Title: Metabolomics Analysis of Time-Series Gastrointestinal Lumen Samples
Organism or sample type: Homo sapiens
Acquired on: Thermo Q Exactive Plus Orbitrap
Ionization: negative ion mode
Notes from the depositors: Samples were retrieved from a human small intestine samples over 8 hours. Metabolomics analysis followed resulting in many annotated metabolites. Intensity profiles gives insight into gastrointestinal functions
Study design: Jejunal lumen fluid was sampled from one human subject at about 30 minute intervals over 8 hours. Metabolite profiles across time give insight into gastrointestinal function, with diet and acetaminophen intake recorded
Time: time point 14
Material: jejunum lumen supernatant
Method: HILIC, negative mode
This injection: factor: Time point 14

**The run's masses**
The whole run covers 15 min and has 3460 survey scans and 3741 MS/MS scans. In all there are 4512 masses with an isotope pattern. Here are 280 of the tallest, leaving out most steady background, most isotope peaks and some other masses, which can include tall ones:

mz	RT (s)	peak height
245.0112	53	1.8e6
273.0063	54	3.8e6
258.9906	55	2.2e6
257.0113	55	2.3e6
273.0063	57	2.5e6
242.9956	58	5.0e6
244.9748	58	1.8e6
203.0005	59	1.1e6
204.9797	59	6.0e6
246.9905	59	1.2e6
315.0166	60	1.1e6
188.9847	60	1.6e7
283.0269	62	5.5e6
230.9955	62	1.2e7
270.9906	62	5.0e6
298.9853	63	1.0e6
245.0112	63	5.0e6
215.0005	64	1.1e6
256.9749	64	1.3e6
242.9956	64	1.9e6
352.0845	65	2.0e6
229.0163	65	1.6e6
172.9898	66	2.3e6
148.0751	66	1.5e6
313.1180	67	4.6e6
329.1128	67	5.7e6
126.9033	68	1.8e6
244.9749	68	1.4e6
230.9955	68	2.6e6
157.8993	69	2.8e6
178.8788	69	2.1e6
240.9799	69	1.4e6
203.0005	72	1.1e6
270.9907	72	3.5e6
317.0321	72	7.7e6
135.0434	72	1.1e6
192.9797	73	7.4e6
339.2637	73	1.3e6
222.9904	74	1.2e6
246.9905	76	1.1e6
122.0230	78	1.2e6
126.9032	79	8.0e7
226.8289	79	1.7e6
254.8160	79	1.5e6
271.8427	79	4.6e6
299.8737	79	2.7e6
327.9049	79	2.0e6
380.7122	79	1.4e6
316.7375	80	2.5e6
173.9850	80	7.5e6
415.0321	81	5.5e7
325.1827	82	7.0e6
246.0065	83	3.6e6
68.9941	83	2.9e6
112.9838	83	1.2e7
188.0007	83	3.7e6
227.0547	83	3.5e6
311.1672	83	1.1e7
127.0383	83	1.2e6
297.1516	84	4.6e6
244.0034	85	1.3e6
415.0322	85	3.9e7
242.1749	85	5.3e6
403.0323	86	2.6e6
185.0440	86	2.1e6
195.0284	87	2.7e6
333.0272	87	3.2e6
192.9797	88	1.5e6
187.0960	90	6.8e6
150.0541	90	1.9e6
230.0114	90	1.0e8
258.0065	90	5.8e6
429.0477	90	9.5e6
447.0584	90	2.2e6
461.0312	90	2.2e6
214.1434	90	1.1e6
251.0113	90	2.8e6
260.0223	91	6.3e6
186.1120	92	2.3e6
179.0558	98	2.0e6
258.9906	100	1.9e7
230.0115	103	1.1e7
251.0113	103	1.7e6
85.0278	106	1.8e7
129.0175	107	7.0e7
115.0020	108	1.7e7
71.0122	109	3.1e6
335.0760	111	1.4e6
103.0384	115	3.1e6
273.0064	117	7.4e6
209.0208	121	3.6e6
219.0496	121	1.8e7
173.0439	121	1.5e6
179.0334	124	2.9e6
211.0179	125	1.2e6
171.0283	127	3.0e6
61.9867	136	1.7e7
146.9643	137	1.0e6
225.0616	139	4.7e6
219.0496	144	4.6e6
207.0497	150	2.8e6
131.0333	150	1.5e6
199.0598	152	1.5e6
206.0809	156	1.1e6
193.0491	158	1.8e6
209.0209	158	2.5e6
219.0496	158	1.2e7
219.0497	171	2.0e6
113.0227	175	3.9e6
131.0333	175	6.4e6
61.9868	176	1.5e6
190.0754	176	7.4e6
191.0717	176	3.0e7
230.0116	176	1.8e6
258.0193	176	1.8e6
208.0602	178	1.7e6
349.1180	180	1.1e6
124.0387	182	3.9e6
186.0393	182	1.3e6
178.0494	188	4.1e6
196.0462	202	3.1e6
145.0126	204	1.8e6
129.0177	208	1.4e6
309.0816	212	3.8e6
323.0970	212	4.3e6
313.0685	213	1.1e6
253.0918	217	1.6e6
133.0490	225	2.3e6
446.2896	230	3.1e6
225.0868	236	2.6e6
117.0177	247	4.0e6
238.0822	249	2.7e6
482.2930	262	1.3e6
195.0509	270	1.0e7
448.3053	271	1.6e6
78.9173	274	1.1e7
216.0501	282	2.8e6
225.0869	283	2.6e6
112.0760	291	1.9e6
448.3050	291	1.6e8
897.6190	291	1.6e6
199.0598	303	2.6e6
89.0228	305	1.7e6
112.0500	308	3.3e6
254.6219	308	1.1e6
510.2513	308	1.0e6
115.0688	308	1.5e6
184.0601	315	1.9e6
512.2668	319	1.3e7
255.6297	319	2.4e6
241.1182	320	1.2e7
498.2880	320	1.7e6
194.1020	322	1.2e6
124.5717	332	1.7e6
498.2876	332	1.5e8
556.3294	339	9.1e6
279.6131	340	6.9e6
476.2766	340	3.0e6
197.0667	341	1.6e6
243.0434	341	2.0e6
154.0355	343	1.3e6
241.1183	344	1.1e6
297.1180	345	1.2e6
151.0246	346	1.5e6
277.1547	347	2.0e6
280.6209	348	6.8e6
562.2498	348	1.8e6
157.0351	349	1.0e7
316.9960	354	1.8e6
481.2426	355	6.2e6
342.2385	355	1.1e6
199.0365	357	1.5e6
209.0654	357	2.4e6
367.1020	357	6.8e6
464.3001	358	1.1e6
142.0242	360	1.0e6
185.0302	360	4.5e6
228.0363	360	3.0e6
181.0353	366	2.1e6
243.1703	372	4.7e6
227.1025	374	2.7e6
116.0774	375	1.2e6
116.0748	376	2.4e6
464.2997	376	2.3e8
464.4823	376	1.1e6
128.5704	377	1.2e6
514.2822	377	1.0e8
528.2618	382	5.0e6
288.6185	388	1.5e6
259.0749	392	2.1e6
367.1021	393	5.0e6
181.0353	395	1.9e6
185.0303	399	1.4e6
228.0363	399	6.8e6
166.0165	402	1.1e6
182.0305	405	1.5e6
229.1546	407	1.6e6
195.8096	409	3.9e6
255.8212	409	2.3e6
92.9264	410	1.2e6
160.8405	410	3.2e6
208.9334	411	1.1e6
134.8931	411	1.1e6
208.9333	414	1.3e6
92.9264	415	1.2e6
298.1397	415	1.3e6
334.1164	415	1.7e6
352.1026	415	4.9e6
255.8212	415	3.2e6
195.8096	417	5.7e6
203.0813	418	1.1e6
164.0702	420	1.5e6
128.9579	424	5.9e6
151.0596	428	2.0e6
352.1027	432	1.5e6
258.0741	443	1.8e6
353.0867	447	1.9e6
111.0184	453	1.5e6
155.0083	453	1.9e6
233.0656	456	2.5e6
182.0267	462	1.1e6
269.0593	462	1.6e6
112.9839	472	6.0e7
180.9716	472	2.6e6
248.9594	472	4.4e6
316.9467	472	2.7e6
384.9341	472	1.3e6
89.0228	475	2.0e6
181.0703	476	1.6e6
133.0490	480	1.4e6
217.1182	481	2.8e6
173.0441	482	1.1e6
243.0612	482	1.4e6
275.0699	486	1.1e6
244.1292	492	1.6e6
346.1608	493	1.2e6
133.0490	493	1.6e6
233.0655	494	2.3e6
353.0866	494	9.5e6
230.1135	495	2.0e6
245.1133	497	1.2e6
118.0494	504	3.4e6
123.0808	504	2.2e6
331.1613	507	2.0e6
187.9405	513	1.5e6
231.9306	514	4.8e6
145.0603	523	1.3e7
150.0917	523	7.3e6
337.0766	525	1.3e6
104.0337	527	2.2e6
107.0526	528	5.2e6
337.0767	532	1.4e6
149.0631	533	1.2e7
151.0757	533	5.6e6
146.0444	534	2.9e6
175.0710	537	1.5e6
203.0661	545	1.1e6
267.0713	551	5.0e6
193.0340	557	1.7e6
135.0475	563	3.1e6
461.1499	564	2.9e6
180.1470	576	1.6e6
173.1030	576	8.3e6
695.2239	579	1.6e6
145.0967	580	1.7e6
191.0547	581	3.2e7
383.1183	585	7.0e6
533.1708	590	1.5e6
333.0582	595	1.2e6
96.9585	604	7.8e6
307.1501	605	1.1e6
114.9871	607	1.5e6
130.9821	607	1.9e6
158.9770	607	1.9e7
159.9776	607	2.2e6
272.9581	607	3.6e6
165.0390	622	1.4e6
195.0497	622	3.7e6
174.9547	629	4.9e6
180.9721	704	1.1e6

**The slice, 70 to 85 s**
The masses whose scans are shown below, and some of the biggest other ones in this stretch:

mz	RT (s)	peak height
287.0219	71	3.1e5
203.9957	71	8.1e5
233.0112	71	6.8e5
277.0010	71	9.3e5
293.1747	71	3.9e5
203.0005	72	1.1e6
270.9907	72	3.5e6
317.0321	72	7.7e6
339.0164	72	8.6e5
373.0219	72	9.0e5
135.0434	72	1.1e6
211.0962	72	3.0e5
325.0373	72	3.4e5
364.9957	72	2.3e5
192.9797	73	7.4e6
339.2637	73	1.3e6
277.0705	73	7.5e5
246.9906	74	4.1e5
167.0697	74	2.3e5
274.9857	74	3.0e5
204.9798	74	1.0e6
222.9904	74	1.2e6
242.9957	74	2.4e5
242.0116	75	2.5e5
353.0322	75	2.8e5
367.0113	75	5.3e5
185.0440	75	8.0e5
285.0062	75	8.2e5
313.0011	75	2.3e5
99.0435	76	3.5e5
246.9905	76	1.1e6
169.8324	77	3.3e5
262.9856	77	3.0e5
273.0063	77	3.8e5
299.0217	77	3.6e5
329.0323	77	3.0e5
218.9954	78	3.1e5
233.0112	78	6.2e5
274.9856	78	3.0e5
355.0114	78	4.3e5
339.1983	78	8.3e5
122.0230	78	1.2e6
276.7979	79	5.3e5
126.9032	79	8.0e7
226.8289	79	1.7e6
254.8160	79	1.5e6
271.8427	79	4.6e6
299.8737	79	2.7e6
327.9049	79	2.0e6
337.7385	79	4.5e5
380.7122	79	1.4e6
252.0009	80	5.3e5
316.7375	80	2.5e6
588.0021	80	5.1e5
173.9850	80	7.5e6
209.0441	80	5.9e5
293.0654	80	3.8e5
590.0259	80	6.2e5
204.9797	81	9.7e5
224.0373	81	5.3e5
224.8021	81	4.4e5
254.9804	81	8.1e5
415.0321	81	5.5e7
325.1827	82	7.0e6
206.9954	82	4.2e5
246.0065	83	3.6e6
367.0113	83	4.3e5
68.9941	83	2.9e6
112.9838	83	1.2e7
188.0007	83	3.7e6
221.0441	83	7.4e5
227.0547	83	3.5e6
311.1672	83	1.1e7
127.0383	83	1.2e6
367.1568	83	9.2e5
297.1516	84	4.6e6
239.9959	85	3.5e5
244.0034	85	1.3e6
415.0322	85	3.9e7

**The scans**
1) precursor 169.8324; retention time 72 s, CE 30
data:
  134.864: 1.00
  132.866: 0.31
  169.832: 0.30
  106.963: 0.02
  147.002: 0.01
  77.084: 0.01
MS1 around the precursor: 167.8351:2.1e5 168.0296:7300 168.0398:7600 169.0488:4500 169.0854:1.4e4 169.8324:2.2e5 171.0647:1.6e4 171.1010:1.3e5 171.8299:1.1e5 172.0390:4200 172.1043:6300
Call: Likely inorganic or metal-containing ion.

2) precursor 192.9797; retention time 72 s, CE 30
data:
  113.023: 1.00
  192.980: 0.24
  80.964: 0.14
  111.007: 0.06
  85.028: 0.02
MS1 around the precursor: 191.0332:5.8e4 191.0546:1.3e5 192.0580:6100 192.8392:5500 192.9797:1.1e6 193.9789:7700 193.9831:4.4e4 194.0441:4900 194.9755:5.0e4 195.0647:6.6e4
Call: Tentative composition C5H5O6S-.
Assigned peaks:
- 80.964 = HO3S-
- 111.007 = C5H3O3- (H2O3S lost)
- 113.023 = C5H5O3- (SO3 lost)
- 192.980 = C5H5O6S- (precursor)

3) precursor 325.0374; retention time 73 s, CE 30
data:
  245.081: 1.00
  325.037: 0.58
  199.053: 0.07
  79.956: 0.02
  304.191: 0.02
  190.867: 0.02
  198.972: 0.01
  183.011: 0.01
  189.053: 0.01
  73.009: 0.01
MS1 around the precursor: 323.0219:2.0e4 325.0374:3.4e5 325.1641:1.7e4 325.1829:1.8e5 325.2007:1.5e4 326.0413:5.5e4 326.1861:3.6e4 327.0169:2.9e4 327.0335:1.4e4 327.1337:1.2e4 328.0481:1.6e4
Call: Likely formula C14H14O7S ([M-H]-, ion C14H13O7S-).
Assigned peaks:
- 245.081 = C14H13O4- (SO3 lost)
- 325.037 = C14H13O7S- (precursor)

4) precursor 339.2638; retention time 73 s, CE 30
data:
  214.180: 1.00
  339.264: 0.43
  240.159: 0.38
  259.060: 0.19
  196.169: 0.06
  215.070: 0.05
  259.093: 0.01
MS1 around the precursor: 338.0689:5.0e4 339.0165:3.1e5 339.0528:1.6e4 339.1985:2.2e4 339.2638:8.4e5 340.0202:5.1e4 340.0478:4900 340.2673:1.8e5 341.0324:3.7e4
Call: Likely CUDA (internal standard), O=C(O)CCCCCCCCCCCNC(=O)NC1CCCCC1 or a close isomer (C19H36N2O3, [M-H]-).
Assigned peaks:
- 196.169 = C12H22NO-
- 214.180 = C12H24NO2-
- 240.159 = C13H22NO3- (C6H13N lost)
- 339.264 = C19H35N2O3- (precursor)

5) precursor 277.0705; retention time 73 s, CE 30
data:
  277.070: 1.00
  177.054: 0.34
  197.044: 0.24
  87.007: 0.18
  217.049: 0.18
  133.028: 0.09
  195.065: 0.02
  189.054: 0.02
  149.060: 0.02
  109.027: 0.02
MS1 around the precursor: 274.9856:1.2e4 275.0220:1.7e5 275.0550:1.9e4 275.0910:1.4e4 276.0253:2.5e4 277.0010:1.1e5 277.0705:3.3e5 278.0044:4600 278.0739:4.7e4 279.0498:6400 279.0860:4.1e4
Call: The ion is C14H13O6-.
Assigned peaks:
- 87.007 = C3H3O3-
- 133.028 = C8H5O2-
- 149.060 = C9H9O2-
- 177.054 = C10H9O3-
- 189.054 = C11H9O3- (C3H4O3 lost)
- 195.065 = C10H11O4- (C4H2O2 lost)
- 197.044 = C9H9O5- (C5H4O lost)
- 217.049 = C12H9O4- (C2H4O2 lost)
- 277.070 = C14H13O6- (precursor)

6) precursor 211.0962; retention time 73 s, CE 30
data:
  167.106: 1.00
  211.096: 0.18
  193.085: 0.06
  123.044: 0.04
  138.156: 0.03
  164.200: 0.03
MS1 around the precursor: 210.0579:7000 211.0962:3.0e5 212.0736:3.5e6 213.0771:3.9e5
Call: Likely formula C11H16O4 ([M-H]-, ion C11H15O4-).
Assigned peaks:
- 167.106 = C10H15O2- (CO2 lost)
- 193.085 = C11H13O3- (H2O lost)
- 211.096 = C11H15O4- (precursor)

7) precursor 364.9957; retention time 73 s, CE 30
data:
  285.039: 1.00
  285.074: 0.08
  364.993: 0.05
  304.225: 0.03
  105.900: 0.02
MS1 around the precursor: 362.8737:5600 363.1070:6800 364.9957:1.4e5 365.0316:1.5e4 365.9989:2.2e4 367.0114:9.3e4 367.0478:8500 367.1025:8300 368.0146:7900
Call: Tentative composition C15H9O9S-.
Assigned peaks:
- 285.039 = C15H9O6- (SO3 lost)
- 364.993 = C15H9O9S- (precursor)
Ranked candidates for C15H10O9S [M-H]-:
- Luteolin 7-sulfate, O=c1cc(-c2ccc(O)c(O)c2)oc2cc(OS(=O)(=O)O)cc(O)c12, p=0.35
- Kaempferol 7-O-sulfate, O=c1c(O)c(-c2ccc(O)cc2)oc2cc(OS(=O)(=O)O)cc(O)c12, p=0.03
- other, p=0.62

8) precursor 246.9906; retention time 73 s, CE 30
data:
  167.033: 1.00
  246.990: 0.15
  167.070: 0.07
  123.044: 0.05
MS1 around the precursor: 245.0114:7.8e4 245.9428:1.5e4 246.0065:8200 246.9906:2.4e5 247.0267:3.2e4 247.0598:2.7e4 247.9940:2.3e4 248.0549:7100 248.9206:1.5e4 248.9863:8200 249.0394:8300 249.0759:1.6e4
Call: Likely formula C8H8O7S ([M-H]-, ion C8H7O7S-).
Assigned peaks:
- 123.044 = C7H7O2-
- 167.033 = C8H7O4- (SO3 lost)
- 246.990 = C8H7O7S- (precursor)
Ranked candidates for C8H8O7S [M-H]-:
- 2-[4-hydroxy-3-(sulfooxy)phenyl]acetic acid, O=C(O)Cc1ccc(O)c(OS(=O)(=O)O)c1, p=0.12
- vanillic acid sulfateacid lactone, COc1cc(C(=O)O)ccc1OS(=O)(=O)O, p=0.07
- 4-methoxy-3-(sulfooxy)benzoic acid, COc1ccc(C(=O)O)cc1OS(=O)(=O)O, p=0.05
- other, p=0.76

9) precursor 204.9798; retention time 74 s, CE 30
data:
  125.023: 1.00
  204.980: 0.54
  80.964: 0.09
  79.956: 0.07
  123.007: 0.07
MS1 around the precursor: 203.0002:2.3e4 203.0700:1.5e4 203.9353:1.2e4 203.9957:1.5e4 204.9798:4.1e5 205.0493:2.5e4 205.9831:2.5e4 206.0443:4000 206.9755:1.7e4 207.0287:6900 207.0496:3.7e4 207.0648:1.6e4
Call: Likely formula C6H6O6S ([M-H]-, ion C6H5O6S-). Likely class: Organic sulfuric acids and derivatives.
Assigned peaks:
- 80.964 = HO3S-
- 125.023 = C6H5O3- (SO3 lost)
- 204.980 = C6H5O6S- (precursor)
Ranked candidates for C6H6O6S [M-H]-:
- Pyrogallol-2-O-sulfate, O=S(=O)(O)Oc1c(O)cccc1O, p=0.06
- 4-hydroxycatechol sulfate, O=S(=O)(O)Oc1cc(O)ccc1O, p=0.06
- Pyrogallol-1-O-sulphate, O=S(=O)(O)Oc1cccc(O)c1O, p=0.04
- (3,4-dihydroxyphenyl) hydrogen sulfate, O=S(=O)(O)Oc1ccc(O)c(O)c1 (in silico), p=0.04
- other, p=0.80

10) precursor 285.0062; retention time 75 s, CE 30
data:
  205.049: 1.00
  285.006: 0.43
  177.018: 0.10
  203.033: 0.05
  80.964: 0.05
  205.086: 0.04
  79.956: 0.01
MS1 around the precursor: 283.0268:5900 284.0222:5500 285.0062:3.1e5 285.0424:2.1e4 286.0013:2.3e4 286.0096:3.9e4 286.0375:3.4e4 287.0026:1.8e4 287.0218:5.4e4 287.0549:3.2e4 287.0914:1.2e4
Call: Likely formula C11H10O7S ([M-H]-, ion C11H9O7S-).
Assigned peaks:
- 80.964 = HO3S-
- 177.018 = C9H5O4-
- 203.033 = C11H7O4- (H2O3S lost)
- 205.049 = C11H9O4- (SO3 lost)
- 285.006 = C11H9O7S- (precursor)

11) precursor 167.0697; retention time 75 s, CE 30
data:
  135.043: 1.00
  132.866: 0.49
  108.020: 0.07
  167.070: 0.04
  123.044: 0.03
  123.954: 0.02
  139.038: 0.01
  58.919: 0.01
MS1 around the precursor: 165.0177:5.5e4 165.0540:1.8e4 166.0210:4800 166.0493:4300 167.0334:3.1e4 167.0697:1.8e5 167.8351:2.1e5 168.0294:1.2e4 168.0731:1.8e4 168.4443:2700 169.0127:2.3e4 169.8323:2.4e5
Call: The ion is C9H11O3-. Possibly formed in the source.
Assigned peaks:
- 135.043 = C8H7O2- (CH4O lost)
- 167.070 = C9H11O3- (precursor)

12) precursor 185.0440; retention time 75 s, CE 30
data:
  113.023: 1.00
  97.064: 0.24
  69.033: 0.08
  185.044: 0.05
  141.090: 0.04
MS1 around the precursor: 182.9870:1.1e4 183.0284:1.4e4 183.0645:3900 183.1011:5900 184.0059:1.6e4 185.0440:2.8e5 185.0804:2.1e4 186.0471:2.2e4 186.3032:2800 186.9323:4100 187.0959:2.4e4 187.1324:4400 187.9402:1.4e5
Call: Likely formula C8H10O5 ([M-H]-, ion C8H9O5-).
Assigned peaks:
- 69.033 = C4H5O-
- 97.064 = C6H9O- (C2O4 lost)
- 113.023 = C5H5O3- (C3H4O2 lost)
- 185.044 = C8H9O5- (precursor)
Ranked candidates for C8H10O5 [M-H]-:
- 3-(2,6-dioxooxan-3-yl)propanoic acid, O=C(O)CCC1CCC(=O)OC1=O, p=0.11
- other, p=0.89

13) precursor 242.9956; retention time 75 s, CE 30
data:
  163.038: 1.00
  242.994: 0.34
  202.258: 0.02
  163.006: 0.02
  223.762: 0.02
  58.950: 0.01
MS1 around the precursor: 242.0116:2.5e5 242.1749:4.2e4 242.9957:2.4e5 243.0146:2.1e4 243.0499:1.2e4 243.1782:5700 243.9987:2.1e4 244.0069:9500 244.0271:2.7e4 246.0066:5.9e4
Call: Likely formula C9H8O6S ([M-H]-, ion C9H7O6S-).
Assigned peaks:
- 163.038 = C9H7O3- (SO3 lost)
- 242.994 = C9H7O6S- (precursor)

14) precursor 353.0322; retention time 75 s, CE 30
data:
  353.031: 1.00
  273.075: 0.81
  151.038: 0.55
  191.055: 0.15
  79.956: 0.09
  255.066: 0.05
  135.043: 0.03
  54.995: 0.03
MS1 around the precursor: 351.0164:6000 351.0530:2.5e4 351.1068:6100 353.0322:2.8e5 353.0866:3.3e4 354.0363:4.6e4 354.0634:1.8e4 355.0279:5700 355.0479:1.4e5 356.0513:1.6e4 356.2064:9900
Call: Likely formula C15H14O8S ([M-H]-, ion C15H13O8S-).
Assigned peaks:
- 151.038 = C8H7O3-
- 273.075 = C15H13O5- (SO3 lost)
- 353.031 = C15H13O8S- (precursor)

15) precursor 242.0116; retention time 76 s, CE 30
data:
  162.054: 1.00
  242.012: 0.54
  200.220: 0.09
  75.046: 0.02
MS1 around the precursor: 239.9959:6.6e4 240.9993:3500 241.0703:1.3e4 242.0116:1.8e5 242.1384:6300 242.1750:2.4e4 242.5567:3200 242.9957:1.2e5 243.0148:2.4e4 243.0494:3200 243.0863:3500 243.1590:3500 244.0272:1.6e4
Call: Likely formula C9H9NO5S ([M-H]-, ion C9H8NO5S-).
Assigned peaks:
- 162.054 = C9H8NO2- (SO3 lost)
- 242.012 = C9H8NO5S- (precursor)
Ranked candidates for C9H9NO5S [M-H]-:
- (3-methyl-1H-indol-5-yl)oxy hydrogen sulfate, Cc1c[nH]c2ccc(OOS(=O)(=O)O)cc12, p=0.12
- [3-(3-amino-3-oxoprop-1-enyl)phenyl] hydrogen sulfate, NC(=O)C=Cc1cccc(OS(=O)(=O)O)c1, p=0.04
- other, p=0.84

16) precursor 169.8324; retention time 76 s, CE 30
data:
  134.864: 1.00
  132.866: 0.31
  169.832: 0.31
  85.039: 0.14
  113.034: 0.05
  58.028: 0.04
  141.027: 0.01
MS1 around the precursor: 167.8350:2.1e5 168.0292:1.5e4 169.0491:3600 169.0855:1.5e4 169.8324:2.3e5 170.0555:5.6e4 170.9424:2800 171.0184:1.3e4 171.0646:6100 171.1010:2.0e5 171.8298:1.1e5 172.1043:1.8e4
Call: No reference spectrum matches. No formula scored well.

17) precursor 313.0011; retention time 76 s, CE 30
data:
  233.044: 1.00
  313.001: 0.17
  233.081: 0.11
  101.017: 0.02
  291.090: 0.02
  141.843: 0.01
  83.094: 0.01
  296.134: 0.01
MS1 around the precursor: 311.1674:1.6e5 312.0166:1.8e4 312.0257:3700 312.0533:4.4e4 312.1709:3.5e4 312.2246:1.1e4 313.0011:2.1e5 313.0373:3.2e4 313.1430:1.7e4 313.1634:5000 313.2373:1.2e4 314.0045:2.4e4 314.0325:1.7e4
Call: Tentative composition C12H9O8S-.
Assigned peaks:
- 233.044 = C12H9O5- (SO3 lost)
- 313.001 = C12H9O8S- (precursor)

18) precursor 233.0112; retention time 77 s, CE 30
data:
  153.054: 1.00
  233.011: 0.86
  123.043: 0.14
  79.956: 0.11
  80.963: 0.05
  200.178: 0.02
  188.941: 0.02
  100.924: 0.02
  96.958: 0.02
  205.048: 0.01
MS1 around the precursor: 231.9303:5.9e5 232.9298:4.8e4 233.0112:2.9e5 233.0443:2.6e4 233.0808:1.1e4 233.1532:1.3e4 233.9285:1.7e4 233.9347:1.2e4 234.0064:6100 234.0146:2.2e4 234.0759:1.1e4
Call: The ion is C8H9O6S-. Likely class: Organic sulfuric acids and derivatives.
Assigned peaks:
- 123.043 = C7H7O2-
- 153.054 = C8H9O3- (SO3 lost)
- 233.011 = C8H9O6S- (precursor)

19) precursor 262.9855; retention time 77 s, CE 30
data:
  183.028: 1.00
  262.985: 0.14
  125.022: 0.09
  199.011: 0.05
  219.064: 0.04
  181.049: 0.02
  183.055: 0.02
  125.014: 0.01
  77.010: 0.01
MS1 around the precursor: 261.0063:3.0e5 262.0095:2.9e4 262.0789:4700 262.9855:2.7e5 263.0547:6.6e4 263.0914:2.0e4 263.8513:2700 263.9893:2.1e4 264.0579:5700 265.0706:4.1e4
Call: Likely formula C8H8O8S ([M-H]-, ion C8H7O8S-).
Assigned peaks:
- 125.022 = C6H5O3-
- 183.028 = C8H7O5- (SO3 lost)
- 262.985 = C8H7O8S- (precursor)
Ranked candidates for C8H8O8S [M-H]-:
- Methylgallic O-sulfate, COc1c(O)cc(C(=O)O)cc1OS(=O)(=O)O, p=0.13
- other, p=0.87

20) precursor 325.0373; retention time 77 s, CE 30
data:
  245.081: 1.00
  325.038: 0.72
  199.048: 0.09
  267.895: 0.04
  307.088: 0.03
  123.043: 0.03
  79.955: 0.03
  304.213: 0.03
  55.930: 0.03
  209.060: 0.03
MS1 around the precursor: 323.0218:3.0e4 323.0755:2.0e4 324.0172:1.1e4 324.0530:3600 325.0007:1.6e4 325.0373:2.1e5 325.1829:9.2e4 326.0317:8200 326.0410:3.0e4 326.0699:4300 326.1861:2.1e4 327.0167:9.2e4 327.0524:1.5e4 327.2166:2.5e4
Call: Likely formula C14H14O7S ([M-H]-, ion C14H13O7S-). A better scan would help confirm this.
Assigned peaks:
- 245.081 = C14H13O4- (SO3 lost)
- 325.038 = C14H13O7S- (precursor)

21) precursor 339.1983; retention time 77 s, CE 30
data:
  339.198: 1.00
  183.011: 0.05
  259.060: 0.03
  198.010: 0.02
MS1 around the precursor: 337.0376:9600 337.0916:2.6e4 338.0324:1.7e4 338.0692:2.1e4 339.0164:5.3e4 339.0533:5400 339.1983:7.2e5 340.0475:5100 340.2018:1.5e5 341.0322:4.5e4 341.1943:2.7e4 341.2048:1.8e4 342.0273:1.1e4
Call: Likely formula C19H32O3S ([M-H]-, ion C19H31O3S-). A better scan would help confirm this.
Assigned peaks:
- 183.011 = C8H7O3S-
- 339.198 = C19H31O3S- (precursor)

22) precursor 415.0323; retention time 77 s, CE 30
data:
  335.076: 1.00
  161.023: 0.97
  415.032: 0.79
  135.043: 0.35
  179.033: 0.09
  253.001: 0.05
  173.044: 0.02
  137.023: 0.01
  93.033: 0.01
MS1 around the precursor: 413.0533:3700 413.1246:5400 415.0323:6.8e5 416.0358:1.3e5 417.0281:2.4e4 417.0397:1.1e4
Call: Tentative composition C16H15O11S-.
Assigned peaks:
- 135.043 = C8H7O2-
- 161.023 = C9H5O3-
- 179.033 = C9H7O4-
- 253.001 = C7H9O8S-
- 335.076 = C16H15O8- (SO3 lost)
- 415.032 = C16H15O11S- (precursor)

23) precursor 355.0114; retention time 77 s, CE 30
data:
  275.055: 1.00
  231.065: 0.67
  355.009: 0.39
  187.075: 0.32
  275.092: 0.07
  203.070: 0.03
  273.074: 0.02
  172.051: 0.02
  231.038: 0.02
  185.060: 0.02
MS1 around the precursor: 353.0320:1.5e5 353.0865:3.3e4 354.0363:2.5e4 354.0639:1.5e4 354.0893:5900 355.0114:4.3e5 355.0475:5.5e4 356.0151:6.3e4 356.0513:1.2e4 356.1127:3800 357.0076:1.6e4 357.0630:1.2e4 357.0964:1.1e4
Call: Likely formula C14H12O9S ([M-H]-, ion C14H11O9S-).

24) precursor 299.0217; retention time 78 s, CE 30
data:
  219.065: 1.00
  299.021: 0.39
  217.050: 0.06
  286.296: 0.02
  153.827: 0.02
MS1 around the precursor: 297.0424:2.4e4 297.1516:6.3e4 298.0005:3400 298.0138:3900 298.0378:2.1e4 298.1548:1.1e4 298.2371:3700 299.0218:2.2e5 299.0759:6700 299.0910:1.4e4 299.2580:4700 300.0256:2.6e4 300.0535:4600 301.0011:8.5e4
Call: Likely formula C12H12O7S ([M-H]-, ion C12H11O7S-).
Assigned peaks:
- 219.065 = C12H11O4- (SO3 lost)
- 299.021 = C12H11O7S- (precursor)

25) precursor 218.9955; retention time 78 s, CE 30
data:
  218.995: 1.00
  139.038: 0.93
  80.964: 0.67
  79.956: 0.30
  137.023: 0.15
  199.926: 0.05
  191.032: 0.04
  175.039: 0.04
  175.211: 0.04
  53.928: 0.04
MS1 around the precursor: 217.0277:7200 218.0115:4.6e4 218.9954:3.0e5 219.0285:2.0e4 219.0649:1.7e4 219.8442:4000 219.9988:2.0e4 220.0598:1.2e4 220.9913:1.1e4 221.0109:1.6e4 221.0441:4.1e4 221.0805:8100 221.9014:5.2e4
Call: Likely formula C7H8O6S ([M-H]-, ion C7H7O6S-).
Assigned peaks:
- 80.964 = HO3S-
- 137.023 = C7H5O3- (H2O3S lost)
- 139.038 = C7H7O3- (SO3 lost)
- 218.995 = C7H7O6S- (precursor)
Ranked candidates for C7H8O6S [M-H]-:
- Methylpyrogallol sulfate 2, COc1cccc(OS(=O)(=O)O)c1O, p=0.08
- Methylpyrogallol sulfate 1, COc1cccc(O)c1OS(=O)(=O)O, p=0.08
- (4-hydroxy-2-methoxyphenyl) hydrogen sulfate, COc1cc(O)ccc1OS(=O)(=O)O, p=0.04
- 2-methylpyrogallol sulfate, COc1c(O)cccc1OS(=O)(=O)O, p=0.04
- other, p=0.76

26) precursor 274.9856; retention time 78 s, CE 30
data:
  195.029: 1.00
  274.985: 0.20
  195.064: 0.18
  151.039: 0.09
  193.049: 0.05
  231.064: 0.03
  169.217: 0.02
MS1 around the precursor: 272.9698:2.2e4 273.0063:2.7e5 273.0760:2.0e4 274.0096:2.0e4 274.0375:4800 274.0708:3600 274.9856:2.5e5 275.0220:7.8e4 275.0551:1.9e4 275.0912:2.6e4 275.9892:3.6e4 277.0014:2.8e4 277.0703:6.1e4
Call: Likely formula C9H8O8S ([M-H]-, ion C9H7O8S-).
Assigned peaks:
- 151.039 = C8H7O3-
- 195.029 = C9H7O5- (SO3 lost)
- 274.985 = C9H7O8S- (precursor)
Ranked candidates for C9H8O8S [M-H]-:
- 3-[4-hydroxy-3-(sulfooxy)phenyl]-2-oxopropanoic acid, O=C(O)C(=O)Cc1ccc(O)c(OS(=O)(=O)O)c1, p=0.13
- 3-(4,5-dihydroxy-2-sulfooxyphenyl)prop-2-enoic acid, O=C(O)C=Cc1cc(O)c(O)cc1OS(=O)(=O)O, p=0.03
- other, p=0.84

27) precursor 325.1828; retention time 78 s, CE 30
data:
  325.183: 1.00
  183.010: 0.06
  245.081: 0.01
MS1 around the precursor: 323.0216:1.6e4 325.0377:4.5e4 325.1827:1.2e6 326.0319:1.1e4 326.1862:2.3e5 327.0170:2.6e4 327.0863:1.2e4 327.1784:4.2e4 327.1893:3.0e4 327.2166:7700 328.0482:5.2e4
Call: Likely formula C18H30O3S ([M-H]-, ion C18H29O3S-). Likely class: Benzene and substituted derivatives. A better scan would help confirm this.
Assigned peaks:
- 183.010 = C8H7O3S-
- 325.183 = C18H29O3S- (precursor)

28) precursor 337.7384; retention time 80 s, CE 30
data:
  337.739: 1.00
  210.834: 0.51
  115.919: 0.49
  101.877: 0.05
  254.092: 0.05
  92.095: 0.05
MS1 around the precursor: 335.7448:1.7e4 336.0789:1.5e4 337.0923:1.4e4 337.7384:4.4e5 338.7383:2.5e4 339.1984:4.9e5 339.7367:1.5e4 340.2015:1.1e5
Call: Likely inorganic or metal-containing ion.

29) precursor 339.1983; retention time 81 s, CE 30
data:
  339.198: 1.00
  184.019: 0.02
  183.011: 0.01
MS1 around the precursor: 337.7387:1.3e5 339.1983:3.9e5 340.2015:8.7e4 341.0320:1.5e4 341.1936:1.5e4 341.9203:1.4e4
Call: Likely formula C19H32O3S ([M-H]-, ion C19H31O3S-).
Assigned peaks:
- 183.011 = C8H7O3S-
- 184.019 = C8H8O3S-•
- 339.198 = C19H31O3S- (precursor)

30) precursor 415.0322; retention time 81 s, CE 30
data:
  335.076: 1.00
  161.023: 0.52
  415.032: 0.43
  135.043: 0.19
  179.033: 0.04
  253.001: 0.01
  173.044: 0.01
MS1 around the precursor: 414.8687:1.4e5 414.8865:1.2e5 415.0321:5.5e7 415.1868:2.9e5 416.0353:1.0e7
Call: Tentative composition C16H15O11S-.
Assigned peaks:
- 135.043 = C8H7O2-
- 161.023 = C9H5O3-
- 179.033 = C9H7O4-
- 335.076 = C16H15O8- (SO3 lost)
- 415.032 = C16H15O11S- (precursor)
Ranked candidates for C16H16O11S [M-H]-:
- O=C(C=Cc1ccc(O)c(O)c1)OC1CC(C(=O)O)=CC(O)C1OS(=O)(=O)O, p=0.27
- other, p=0.73

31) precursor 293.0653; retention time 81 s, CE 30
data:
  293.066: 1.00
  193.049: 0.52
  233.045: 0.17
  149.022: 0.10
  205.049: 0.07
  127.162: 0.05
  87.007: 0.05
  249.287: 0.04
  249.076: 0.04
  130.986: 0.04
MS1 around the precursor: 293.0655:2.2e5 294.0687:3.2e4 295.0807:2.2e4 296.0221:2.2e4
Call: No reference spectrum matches. Ranked ion formulas (unconfirmed): C6H19N2O7P2- 0.09. Small ions: 87.007 C3H3O3-.

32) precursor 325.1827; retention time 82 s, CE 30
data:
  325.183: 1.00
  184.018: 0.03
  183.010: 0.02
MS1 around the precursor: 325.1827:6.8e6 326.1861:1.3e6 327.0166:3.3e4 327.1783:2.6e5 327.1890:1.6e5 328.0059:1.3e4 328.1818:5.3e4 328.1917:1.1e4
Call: Tentatively 4-dodecan-2-ylbenzenesulfonic acid, CCCCCCCCCCC(C)c1ccc(S(=O)(=O)O)cc1 or a related isomer (C18H30O3S, [M-H]-). Likely class: Benzene and substituted derivatives.
Assigned peaks:
- 183.010 = C8H7O3S-
- 184.018 = C8H8O3S-•
- 325.183 = C18H29O3S- (precursor)
Ranked candidates for C18H30O3S [M-H]-:
- 4-dodecan-2-ylbenzenesulfonic acid, CCCCCCCCCCC(C)c1ccc(S(=O)(=O)O)cc1, p=0.38
- 4-dodecan-3-ylbenzenesulfonic acid, CCCCCCCCCC(CC)c1ccc(S(=O)(=O)O)cc1, p=0.10
- other, p=0.52

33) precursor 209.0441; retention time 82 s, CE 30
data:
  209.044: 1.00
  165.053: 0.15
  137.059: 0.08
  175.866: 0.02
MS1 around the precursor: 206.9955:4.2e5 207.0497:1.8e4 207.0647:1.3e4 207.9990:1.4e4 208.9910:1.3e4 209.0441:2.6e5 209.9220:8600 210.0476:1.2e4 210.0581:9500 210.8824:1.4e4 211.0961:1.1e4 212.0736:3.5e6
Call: Likely formula C10H10O5 ([M-H]-, ion C10H9O5-).
Assigned peaks:
- 137.059 = C8H9O2- (C2O3 lost)
- 165.053 = C9H9O3- (CO2 lost)
- 209.044 = C10H9O5- (precursor)
Ranked candidates for C10H10O5 [M-H]-:
- 5,5-dimethyl-4-oxo-7H-furo[2,3-c]pyran-3-carboxylic acid, CC1(C)OCc2occ(C(=O)O)c2C1=O, p=0.12
- Alcanivorone, CC(=Cc1cc(O)c(=O)oc1C)C(=O)O, p=0.05
- 6-Formyl-2,3-dimethoxybenzoic acid, COc1ccc(C=O)c(C(=O)O)c1OC, p=0.05
- other, p=0.78

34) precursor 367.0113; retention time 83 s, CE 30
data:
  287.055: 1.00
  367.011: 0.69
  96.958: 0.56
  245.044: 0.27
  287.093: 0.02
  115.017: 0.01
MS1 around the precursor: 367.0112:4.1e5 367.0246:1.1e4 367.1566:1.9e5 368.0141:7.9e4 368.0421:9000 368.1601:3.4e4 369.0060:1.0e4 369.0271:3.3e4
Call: Tentative composition C15H11O9S-.
Assigned peaks:
- 96.958 = HO4S-
- 245.044 = C13H9O5-
- 287.055 = C15H11O6- (SO3 lost)
- 367.011 = C15H11O9S- (precursor)

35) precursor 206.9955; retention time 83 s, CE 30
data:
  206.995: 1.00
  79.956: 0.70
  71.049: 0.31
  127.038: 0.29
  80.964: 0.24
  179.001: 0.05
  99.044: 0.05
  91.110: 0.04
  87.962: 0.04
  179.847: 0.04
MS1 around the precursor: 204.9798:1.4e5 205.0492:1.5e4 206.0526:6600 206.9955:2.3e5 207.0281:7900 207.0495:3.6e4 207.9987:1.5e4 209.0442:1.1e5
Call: Likely formula C6H8O6S ([M-H]-, ion C6H7O6S-).
Assigned peaks:
- 71.049 = C4H7O-
- 80.964 = HO3S-
- 99.044 = C5H7O2-
- 127.038 = C6H7O3- (SO3 lost)
- 179.001 = C5H7O5S- (CO lost)
- 206.995 = C6H7O6S- (precursor)
Ranked candidates for C6H8O6S [M-H]-:
- furaneol sulfate, CC1=C(OS(=O)(=O)O)C(=O)C(C)O1, p=0.34
- 4.5-Dimethyl-3-hydroxy-2,5-dihydrofuran-2-one sulfate, CC1=C(OS(=O)(=O)O)C(=O)OC1C, p=0.05
- other, p=0.61

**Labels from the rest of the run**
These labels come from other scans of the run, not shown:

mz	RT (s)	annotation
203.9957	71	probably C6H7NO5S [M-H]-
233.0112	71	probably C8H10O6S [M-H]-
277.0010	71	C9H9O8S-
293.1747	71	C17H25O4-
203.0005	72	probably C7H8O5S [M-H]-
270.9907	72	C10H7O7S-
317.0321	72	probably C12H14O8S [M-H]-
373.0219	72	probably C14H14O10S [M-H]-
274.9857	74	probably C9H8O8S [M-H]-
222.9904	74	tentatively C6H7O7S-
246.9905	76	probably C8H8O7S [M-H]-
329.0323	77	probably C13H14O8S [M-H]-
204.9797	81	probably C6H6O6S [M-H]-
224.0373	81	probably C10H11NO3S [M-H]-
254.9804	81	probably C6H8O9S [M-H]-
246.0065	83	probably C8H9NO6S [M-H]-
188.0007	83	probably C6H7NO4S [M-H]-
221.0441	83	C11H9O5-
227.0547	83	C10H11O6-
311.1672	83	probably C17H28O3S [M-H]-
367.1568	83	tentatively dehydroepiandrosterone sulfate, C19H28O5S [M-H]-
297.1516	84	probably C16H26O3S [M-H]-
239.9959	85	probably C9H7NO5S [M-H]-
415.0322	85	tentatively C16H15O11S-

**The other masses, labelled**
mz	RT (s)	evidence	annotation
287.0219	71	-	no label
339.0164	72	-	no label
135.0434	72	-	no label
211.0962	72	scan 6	probably C11H16O4 [M-H]-
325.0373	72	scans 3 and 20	probably C14H14O7S [M-H]-
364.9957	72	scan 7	tentatively C15H9O9S-
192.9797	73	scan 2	tentatively C5H5O6S-
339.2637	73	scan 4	likely CUDA (internal standard) or an isomer, C19H36N2O3 [M-H]-, often an added standard
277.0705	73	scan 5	C14H13O6-
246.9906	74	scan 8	probably C8H8O7S [M-H]-
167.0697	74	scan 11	probably C9H11O3-
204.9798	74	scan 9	probably C6H6O6S [M-H]-
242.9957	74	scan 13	probably C9H8O6S [M-H]-
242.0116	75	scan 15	probably C9H9NO5S [M-H]-
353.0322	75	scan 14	probably C15H14O8S [M-H]-
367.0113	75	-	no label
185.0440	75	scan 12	probably C8H10O5 [M-H]-
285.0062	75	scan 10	probably C11H10O7S [M-H]-
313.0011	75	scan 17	tentatively C12H9O8S-
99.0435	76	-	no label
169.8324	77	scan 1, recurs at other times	probably an inorganic or metal-containing ion (perhaps background, or a peak's tail)
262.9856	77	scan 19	probably C8H8O8S [M-H]-
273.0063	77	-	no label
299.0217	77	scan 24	probably C12H12O7S [M-H]-
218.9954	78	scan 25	probably C7H8O6S [M-H]-
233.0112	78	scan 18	C8H9O6S-
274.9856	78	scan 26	probably C9H8O8S [M-H]-
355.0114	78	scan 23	probably C14H12O9S [M-H]-
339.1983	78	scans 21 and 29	probably C19H32O3S [M-H]-
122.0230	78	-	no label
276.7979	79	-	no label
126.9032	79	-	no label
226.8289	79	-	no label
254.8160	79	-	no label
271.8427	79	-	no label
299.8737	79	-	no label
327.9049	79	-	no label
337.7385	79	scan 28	probably an inorganic or metal-containing ion
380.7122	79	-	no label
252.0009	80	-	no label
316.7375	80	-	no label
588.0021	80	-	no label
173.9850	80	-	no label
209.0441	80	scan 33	probably C10H10O5 [M-H]-
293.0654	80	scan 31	no label
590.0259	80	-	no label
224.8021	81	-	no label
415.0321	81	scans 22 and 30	tentatively C16H15O11S-
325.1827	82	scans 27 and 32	tentatively 4-dodecan-2-ylbenzenesulfonic acid or an isomer, C18H30O3S [M-H]-, usually a lab contaminant
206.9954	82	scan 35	probably C6H8O6S [M-H]-
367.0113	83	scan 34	tentatively C15H11O9S-
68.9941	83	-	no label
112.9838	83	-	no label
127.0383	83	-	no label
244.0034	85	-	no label